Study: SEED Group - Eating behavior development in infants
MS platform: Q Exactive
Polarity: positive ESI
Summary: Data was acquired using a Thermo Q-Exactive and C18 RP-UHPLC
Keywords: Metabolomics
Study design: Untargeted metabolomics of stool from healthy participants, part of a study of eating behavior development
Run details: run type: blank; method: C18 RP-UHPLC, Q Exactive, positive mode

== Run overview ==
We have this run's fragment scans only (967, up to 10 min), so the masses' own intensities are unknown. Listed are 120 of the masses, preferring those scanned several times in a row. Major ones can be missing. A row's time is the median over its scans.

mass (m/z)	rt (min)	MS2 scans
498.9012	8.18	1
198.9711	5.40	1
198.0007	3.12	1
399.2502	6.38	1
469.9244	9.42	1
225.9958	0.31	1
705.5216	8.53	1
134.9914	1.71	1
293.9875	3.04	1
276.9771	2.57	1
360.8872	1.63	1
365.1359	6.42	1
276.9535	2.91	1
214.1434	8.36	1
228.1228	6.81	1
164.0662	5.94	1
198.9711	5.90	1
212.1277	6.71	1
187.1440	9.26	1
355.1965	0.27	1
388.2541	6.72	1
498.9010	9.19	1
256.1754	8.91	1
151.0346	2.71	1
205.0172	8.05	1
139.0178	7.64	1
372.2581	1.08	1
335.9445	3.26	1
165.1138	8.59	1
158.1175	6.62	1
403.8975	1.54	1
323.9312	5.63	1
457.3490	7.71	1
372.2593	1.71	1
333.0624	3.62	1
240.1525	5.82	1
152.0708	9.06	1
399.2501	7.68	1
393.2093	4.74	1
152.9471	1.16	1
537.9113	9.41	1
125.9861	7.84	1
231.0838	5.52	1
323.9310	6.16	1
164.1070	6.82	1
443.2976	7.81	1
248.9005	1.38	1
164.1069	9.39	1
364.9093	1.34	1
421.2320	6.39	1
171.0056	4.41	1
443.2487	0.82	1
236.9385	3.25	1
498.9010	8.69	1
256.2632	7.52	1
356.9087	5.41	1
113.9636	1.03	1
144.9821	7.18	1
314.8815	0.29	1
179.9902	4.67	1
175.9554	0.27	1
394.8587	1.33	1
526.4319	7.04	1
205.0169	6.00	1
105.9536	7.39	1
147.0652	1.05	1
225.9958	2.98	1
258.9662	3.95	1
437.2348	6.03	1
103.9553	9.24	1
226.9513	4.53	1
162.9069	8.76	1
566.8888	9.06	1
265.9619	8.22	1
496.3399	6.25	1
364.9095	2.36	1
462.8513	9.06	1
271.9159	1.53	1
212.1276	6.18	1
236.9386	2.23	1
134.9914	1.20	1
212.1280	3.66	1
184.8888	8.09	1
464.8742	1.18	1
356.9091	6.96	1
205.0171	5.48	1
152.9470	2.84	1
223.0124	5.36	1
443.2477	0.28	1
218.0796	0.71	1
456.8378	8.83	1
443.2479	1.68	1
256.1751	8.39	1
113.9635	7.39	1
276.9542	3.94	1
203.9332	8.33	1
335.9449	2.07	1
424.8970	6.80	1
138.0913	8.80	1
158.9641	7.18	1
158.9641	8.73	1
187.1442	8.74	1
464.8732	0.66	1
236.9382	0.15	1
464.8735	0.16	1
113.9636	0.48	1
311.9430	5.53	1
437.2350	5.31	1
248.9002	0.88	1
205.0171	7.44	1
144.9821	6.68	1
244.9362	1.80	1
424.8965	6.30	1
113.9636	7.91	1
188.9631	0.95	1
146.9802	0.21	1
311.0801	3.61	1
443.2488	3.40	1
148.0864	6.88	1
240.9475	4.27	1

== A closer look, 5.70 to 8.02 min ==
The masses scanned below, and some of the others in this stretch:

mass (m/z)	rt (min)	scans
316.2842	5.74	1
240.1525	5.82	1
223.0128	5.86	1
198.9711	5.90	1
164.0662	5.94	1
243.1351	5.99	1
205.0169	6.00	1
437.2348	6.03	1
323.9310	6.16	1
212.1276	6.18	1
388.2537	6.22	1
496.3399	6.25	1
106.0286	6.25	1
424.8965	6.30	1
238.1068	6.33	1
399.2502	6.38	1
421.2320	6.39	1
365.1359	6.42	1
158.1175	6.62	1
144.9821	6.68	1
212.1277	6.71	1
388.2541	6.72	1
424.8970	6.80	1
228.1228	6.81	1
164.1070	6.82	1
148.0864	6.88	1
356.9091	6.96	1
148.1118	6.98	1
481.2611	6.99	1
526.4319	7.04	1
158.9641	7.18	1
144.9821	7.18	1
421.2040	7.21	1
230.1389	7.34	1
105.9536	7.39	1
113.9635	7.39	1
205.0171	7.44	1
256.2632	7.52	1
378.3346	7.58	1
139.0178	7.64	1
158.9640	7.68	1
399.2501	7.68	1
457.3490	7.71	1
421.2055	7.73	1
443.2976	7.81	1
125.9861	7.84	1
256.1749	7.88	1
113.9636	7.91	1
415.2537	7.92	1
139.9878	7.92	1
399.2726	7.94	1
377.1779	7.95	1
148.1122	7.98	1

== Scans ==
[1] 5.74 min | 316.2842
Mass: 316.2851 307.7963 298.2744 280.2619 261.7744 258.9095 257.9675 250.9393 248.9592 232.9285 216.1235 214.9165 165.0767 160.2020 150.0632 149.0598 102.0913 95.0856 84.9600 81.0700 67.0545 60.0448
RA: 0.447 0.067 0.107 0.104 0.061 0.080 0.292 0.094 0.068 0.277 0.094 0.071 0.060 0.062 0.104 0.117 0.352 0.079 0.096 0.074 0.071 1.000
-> Ion formula C18H38NO3+; adduct and structure open. Estimated probability 1.00.
Fragment ions:
- 60.0448 C2H6NO+
- 67.0545 C5H7+
- 81.0700 C6H9+
- 95.0856 C7H11+
- 102.0913 C5H12NO+
- 298.2744 C18H36NO2+ loss of H2O
- 316.2851 C18H38NO3+ precursor

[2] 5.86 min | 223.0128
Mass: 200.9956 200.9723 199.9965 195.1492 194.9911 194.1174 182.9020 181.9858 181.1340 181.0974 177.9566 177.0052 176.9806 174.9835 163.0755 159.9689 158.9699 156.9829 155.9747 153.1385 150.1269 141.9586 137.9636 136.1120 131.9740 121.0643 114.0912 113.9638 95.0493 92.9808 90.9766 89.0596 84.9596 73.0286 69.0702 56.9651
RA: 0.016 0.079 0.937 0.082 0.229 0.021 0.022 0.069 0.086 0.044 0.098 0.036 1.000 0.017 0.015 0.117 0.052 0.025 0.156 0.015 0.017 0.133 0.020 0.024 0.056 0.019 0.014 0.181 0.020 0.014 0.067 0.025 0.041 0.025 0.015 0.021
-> Likely inorganic or metal-containing ion. Estimated probability 0.80.

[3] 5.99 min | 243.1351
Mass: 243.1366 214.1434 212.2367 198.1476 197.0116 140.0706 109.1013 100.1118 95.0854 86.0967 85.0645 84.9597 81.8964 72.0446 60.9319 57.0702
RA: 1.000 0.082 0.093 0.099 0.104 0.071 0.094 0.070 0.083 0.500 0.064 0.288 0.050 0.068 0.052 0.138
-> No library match. No formula scored well. Fragments with one fitting formula: 140.0706 C7H10NO2+, 109.1013 C8H13+, 100.1118 C6H14N+, 95.0854 C7H11+, 86.0967 C5H12N+, 72.0446 C3H6NO+, 57.0702 C4H9+.

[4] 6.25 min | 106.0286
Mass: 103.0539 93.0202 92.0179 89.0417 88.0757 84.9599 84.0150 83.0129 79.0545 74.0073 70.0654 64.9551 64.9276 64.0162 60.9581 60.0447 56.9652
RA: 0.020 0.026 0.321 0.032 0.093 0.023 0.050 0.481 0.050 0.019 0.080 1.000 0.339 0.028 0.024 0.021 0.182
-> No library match. No formula scored well.

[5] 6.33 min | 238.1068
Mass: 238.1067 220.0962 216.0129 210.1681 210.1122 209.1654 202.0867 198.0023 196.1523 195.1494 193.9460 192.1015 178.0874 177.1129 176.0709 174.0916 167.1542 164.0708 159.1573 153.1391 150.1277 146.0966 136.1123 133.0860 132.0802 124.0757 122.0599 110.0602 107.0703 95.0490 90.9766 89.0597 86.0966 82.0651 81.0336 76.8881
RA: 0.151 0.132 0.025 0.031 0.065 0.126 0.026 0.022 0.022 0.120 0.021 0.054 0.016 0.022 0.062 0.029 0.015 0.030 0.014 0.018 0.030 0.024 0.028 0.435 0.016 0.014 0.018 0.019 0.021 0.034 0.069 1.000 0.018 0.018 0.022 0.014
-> Ion formula C12H16NO4+; adduct and structure open. Estimated probability 1.00.
Fragment ions:
- 89.0597 C4H9O2+
- 133.0860 C6H13O3+
- 176.0709 C10H10NO2+ loss of C2H6O2
- 192.1015 C11H14NO2+ loss of CH2O2
- 210.1122 C11H16NO3+ loss of CO
- 220.0962 C12H14NO3+ loss of H2O
- 238.1067 C12H16NO4+ precursor

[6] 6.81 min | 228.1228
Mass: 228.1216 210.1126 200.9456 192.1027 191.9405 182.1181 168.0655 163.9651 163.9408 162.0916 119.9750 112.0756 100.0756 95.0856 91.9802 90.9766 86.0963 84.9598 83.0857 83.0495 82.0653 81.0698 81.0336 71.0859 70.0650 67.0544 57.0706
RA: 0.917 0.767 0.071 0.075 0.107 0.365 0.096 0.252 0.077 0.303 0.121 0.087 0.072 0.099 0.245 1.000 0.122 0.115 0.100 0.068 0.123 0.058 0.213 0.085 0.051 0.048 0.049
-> Ion formula probably C11H18NO4+. Estimated probability 0.64.
Fragment ions:
- 57.0706 C4H9+
- 67.0544 C5H7+
- 70.0650 C4H8N+
- 71.0859 C5H11+
- 81.0336 C5H5O+
- 81.0698 C6H9+
- 82.0653 C5H8N+
- 83.0495 C5H7O+
- 83.0857 C6H11+
- 86.0963 C5H12N+
- 95.0856 C7H11+
- 100.0756 C5H10NO+
- 112.0756 C6H10NO+
- 162.0916 C10H12NO+
- 168.0655 C8H10NO3+ loss of C3H8O
- 182.1181 C10H16NO2+ loss of CH2O2
- 192.1027 C11H14NO2+ loss of 2 H2O
- 210.1126 C11H16NO3+ loss of H2O
- 228.1216 C11H18NO4+ precursor

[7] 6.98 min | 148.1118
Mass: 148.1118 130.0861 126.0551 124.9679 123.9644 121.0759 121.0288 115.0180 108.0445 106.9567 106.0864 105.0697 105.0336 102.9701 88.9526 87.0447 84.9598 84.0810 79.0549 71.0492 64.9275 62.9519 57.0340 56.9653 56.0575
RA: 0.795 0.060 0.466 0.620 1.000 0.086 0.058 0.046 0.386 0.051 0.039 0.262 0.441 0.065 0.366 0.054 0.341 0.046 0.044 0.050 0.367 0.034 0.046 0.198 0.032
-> Ion formula probably C10H14N+. The call may need more than this one scan. Some main peaks are unassigned, so the spectrum may be mixed.

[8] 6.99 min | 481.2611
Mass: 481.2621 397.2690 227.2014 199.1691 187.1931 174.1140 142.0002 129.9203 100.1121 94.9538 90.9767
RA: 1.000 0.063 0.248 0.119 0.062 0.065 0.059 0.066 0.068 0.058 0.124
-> Ion formula C20H42NaO11+; adduct and structure open. This ion alone may not settle the call.

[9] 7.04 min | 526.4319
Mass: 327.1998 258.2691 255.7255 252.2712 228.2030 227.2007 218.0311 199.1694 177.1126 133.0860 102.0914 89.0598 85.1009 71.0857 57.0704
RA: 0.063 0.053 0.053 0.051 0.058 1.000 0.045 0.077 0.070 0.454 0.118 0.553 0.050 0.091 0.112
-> Ion C27H60NO8+, likely [M+NH4]+ of C27H56O8; structure open. Estimated probability 0.91. Likely class: Organooxygen compounds.
Fragment ions:
- 57.0704 C4H9+
- 71.0857 C5H11+
- 85.1009 C6H13+
- 199.1694 C12H23O2+
- 227.2007 C14H27O2+
- 327.1998 C14H31O8+

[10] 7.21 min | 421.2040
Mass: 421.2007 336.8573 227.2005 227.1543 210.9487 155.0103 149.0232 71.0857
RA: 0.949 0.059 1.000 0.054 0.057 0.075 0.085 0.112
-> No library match. Ranked ion formulas (unconfirmed): C17H34NaO10+ 0.36. Fragments with one fitting formula: 71.0857 C5H11+.

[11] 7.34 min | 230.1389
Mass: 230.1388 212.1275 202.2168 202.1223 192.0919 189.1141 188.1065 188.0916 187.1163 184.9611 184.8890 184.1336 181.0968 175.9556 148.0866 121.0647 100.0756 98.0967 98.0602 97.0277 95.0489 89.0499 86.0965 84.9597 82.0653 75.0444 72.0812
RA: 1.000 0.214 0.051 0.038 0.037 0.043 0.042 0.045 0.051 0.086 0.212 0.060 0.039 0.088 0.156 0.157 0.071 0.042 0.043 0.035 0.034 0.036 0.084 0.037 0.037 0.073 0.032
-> Ion formula C11H20NO4+; adduct and structure open. Estimated probability 0.93.
Fragment ions:
- 72.0812 C4H10N+
- 75.0444 C3H7O2+
- 82.0653 C5H8N+
- 86.0965 C5H12N+
- 95.0489 C6H7O+
- 97.0277 C5H5O2+
- 98.0602 C5H8NO+
- 98.0967 C6H12N+
- 100.0756 C5H10NO+
- 121.0647 C8H9O+
- 184.1336 C10H18NO2+ loss of CH2O2
- 188.0916 C8H14NO4+ loss of C3H6
- 212.1275 C11H18NO3+ loss of H2O
- 230.1388 C11H20NO4+ precursor

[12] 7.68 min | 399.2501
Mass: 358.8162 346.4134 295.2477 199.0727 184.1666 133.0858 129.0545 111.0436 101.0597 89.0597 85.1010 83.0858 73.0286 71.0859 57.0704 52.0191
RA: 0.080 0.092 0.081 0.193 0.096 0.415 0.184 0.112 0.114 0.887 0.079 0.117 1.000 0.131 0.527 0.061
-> Tentatively Tri(butoxyethyl)phosphate, CCCCOCCOP(=O)(OCCOCCCC)OCCOCCCC (C18H39O7P, [M+H]+). Estimated probability 0.70.
Candidates for C18H39O7P [M+H]+, with the chance of each:
- Tri(butoxyethyl)phosphate, CCCCOCCOP(=O)(OCCOCCCC)OCCOCCCC (0.70)
- something else (0.30)
Fragment ions:
- 57.0704 C4H9+
- 71.0859 C5H11+
- 73.0286 C3H5O2+
- 83.0858 C6H11+
- 85.1010 C6H13+
- 89.0597 C4H9O2+
- 101.0597 C5H9O2+
- 111.0436 C6H7O2+
- 129.0545 C6H9O3+
- 133.0858 C6H13O3+
- 199.0727 C6H16O5P+

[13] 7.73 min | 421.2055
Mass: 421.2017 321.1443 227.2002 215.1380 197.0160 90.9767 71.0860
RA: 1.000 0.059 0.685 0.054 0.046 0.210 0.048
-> Ion formula probably C17H34NaO10+. This ion alone may not settle the call. Estimated probability 0.62.
Fragment ions:
- 71.0860 C5H11+
- 227.2002 C14H27O2+
- 421.2017 C17H34NaO10+ precursor

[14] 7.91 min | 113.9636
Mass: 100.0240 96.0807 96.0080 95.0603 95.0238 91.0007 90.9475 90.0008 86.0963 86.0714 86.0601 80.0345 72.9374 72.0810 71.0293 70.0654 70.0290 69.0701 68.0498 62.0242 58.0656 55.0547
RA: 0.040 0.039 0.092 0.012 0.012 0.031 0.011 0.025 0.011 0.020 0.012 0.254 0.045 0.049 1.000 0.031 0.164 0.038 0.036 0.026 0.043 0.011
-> Likely iron adduct ion: FeC2H4NO+. This scan alone may not settle the call. Estimated probability 0.95.

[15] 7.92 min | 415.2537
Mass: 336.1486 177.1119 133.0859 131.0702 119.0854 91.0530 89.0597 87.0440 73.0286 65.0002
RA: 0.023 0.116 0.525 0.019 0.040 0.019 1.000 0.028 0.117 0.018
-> Tentatively Nonaethylene glycol, OCCOCCOCCOCCOCCOCCOCCOCCOCCO (C18H38O10, [M+H]+). Estimated probability 0.54. Likely class: Organooxygen compounds.
Candidates for C18H38O10 [M+H]+, with the chance of each:
- Nonaethylene glycol, OCCOCCOCCOCCOCCOCCOCCOCCOCCO (0.54)
- something else (0.46)
Fragment ions:
- 73.0286 C3H5O2+
- 89.0597 C4H9O2+
- 119.0854 C9H11+
- 133.0859 C6H13O3+
- 177.1119 C8H17O4+

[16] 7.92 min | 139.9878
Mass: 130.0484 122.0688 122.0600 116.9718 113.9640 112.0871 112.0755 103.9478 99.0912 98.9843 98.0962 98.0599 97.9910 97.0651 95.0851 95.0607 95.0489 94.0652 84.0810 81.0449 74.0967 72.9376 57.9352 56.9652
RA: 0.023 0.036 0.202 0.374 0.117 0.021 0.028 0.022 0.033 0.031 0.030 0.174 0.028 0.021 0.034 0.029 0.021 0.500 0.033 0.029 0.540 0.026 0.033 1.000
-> Likely inorganic or metal-containing ion. This scan alone may not settle the call. Estimated probability 0.78.

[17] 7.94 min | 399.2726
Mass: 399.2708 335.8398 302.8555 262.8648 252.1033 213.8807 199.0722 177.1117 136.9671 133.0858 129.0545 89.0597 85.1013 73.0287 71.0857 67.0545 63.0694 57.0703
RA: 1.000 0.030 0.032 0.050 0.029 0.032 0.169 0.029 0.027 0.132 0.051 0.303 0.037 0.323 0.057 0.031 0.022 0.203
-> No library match. Ranked ion formulas (unconfirmed): C22H39O6+ 0.44. Fragments with one fitting formula: 89.0597 C4H9O2+, 85.1013 C6H13+, 73.0287 C3H5O2+, 71.0857 C5H11+, 67.0545 C5H7+, 57.0703 C4H9+.

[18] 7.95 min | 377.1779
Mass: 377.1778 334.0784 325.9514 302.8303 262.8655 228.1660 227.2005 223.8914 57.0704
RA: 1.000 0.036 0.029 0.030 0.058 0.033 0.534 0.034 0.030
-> Ion formula probably C15H30NaO9+. This ion alone may not settle the call. Estimated probability 0.83.
Fragment ions:
- 57.0704 C4H9+
- 377.1778 C15H30NaO9+ precursor

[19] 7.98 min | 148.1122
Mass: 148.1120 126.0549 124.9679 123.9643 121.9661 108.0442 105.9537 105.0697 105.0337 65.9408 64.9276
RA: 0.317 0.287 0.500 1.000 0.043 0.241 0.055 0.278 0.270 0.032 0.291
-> Ion formula probably C10H14N+. The call may need more than this one scan. Some main peaks are unassigned, so the spectrum may be mixed.

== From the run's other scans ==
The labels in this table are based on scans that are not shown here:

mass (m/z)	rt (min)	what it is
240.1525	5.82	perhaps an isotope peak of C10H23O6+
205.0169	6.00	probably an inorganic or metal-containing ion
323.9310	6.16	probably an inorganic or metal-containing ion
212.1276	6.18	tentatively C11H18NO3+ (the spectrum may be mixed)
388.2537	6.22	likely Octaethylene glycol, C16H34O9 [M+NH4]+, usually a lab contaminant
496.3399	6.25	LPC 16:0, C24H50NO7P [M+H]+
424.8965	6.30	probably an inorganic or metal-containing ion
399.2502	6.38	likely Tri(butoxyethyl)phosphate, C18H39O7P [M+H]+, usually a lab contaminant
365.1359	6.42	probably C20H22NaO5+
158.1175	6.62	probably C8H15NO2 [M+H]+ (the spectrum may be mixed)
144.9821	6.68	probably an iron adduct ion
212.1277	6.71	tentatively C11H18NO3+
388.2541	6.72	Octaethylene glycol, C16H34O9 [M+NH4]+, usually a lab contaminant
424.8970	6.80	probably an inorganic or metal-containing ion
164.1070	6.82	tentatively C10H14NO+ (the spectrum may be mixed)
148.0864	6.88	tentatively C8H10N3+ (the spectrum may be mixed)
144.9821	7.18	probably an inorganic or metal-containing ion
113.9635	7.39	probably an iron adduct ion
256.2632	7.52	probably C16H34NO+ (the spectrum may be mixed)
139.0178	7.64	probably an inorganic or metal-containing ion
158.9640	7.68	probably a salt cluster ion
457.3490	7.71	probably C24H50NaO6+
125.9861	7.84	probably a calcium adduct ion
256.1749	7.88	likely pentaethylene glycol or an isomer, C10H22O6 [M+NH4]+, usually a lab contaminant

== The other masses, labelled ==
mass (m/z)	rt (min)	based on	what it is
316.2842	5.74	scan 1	C18H38NO3+
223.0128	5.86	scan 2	probably an inorganic or metal-containing ion
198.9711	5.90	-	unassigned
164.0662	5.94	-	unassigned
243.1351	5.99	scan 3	unassigned
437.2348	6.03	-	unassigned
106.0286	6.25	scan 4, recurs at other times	unassigned (perhaps background, or a peak's tail)
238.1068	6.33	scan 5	C12H16NO4+
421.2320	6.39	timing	probably [M+Na]+ of the molecule that gives 399.2502 (likely Tri(butoxyethyl)phosphate), usually a lab contaminant
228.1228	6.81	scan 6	tentatively C11H18NO4+
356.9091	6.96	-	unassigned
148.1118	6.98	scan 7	tentatively C10H14N+ (the spectrum may be mixed)
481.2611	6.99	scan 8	probably C20H42NaO11+
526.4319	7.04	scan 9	probably C27H56O8 [M+NH4]+
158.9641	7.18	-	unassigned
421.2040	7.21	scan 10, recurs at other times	unassigned (perhaps background, or a peak's tail)
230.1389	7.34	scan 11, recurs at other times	C11H20NO4+ (perhaps background, or a peak's tail)
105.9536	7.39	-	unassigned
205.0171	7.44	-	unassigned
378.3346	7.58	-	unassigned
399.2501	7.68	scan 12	tentatively Tri(butoxyethyl)phosphate, C18H39O7P [M+H]+, usually a lab contaminant
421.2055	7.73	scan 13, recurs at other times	tentatively C17H34NaO10+ (perhaps background, or a peak's tail)
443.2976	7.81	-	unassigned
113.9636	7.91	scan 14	probably an iron adduct ion
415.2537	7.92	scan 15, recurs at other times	tentatively Nonaethylene glycol, C18H38O10 [M+H]+, usually a lab contaminant (perhaps background, or a peak's tail)
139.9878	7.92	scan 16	probably an inorganic or metal-containing ion
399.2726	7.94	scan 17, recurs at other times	unassigned (perhaps background, or a peak's tail)
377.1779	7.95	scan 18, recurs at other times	tentatively C15H30NaO9+ (perhaps background, or a peak's tail)
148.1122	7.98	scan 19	tentatively C10H14N+ (the spectrum may be mixed)

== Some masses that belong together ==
- At 6.38 min, 2 masses probably come from one molecule, likely Tri(butoxyethyl)phosphate (C18H39O7P), usually a lab contaminant: 399.2502 [M+H]+ and 421.2320 [M+Na]+.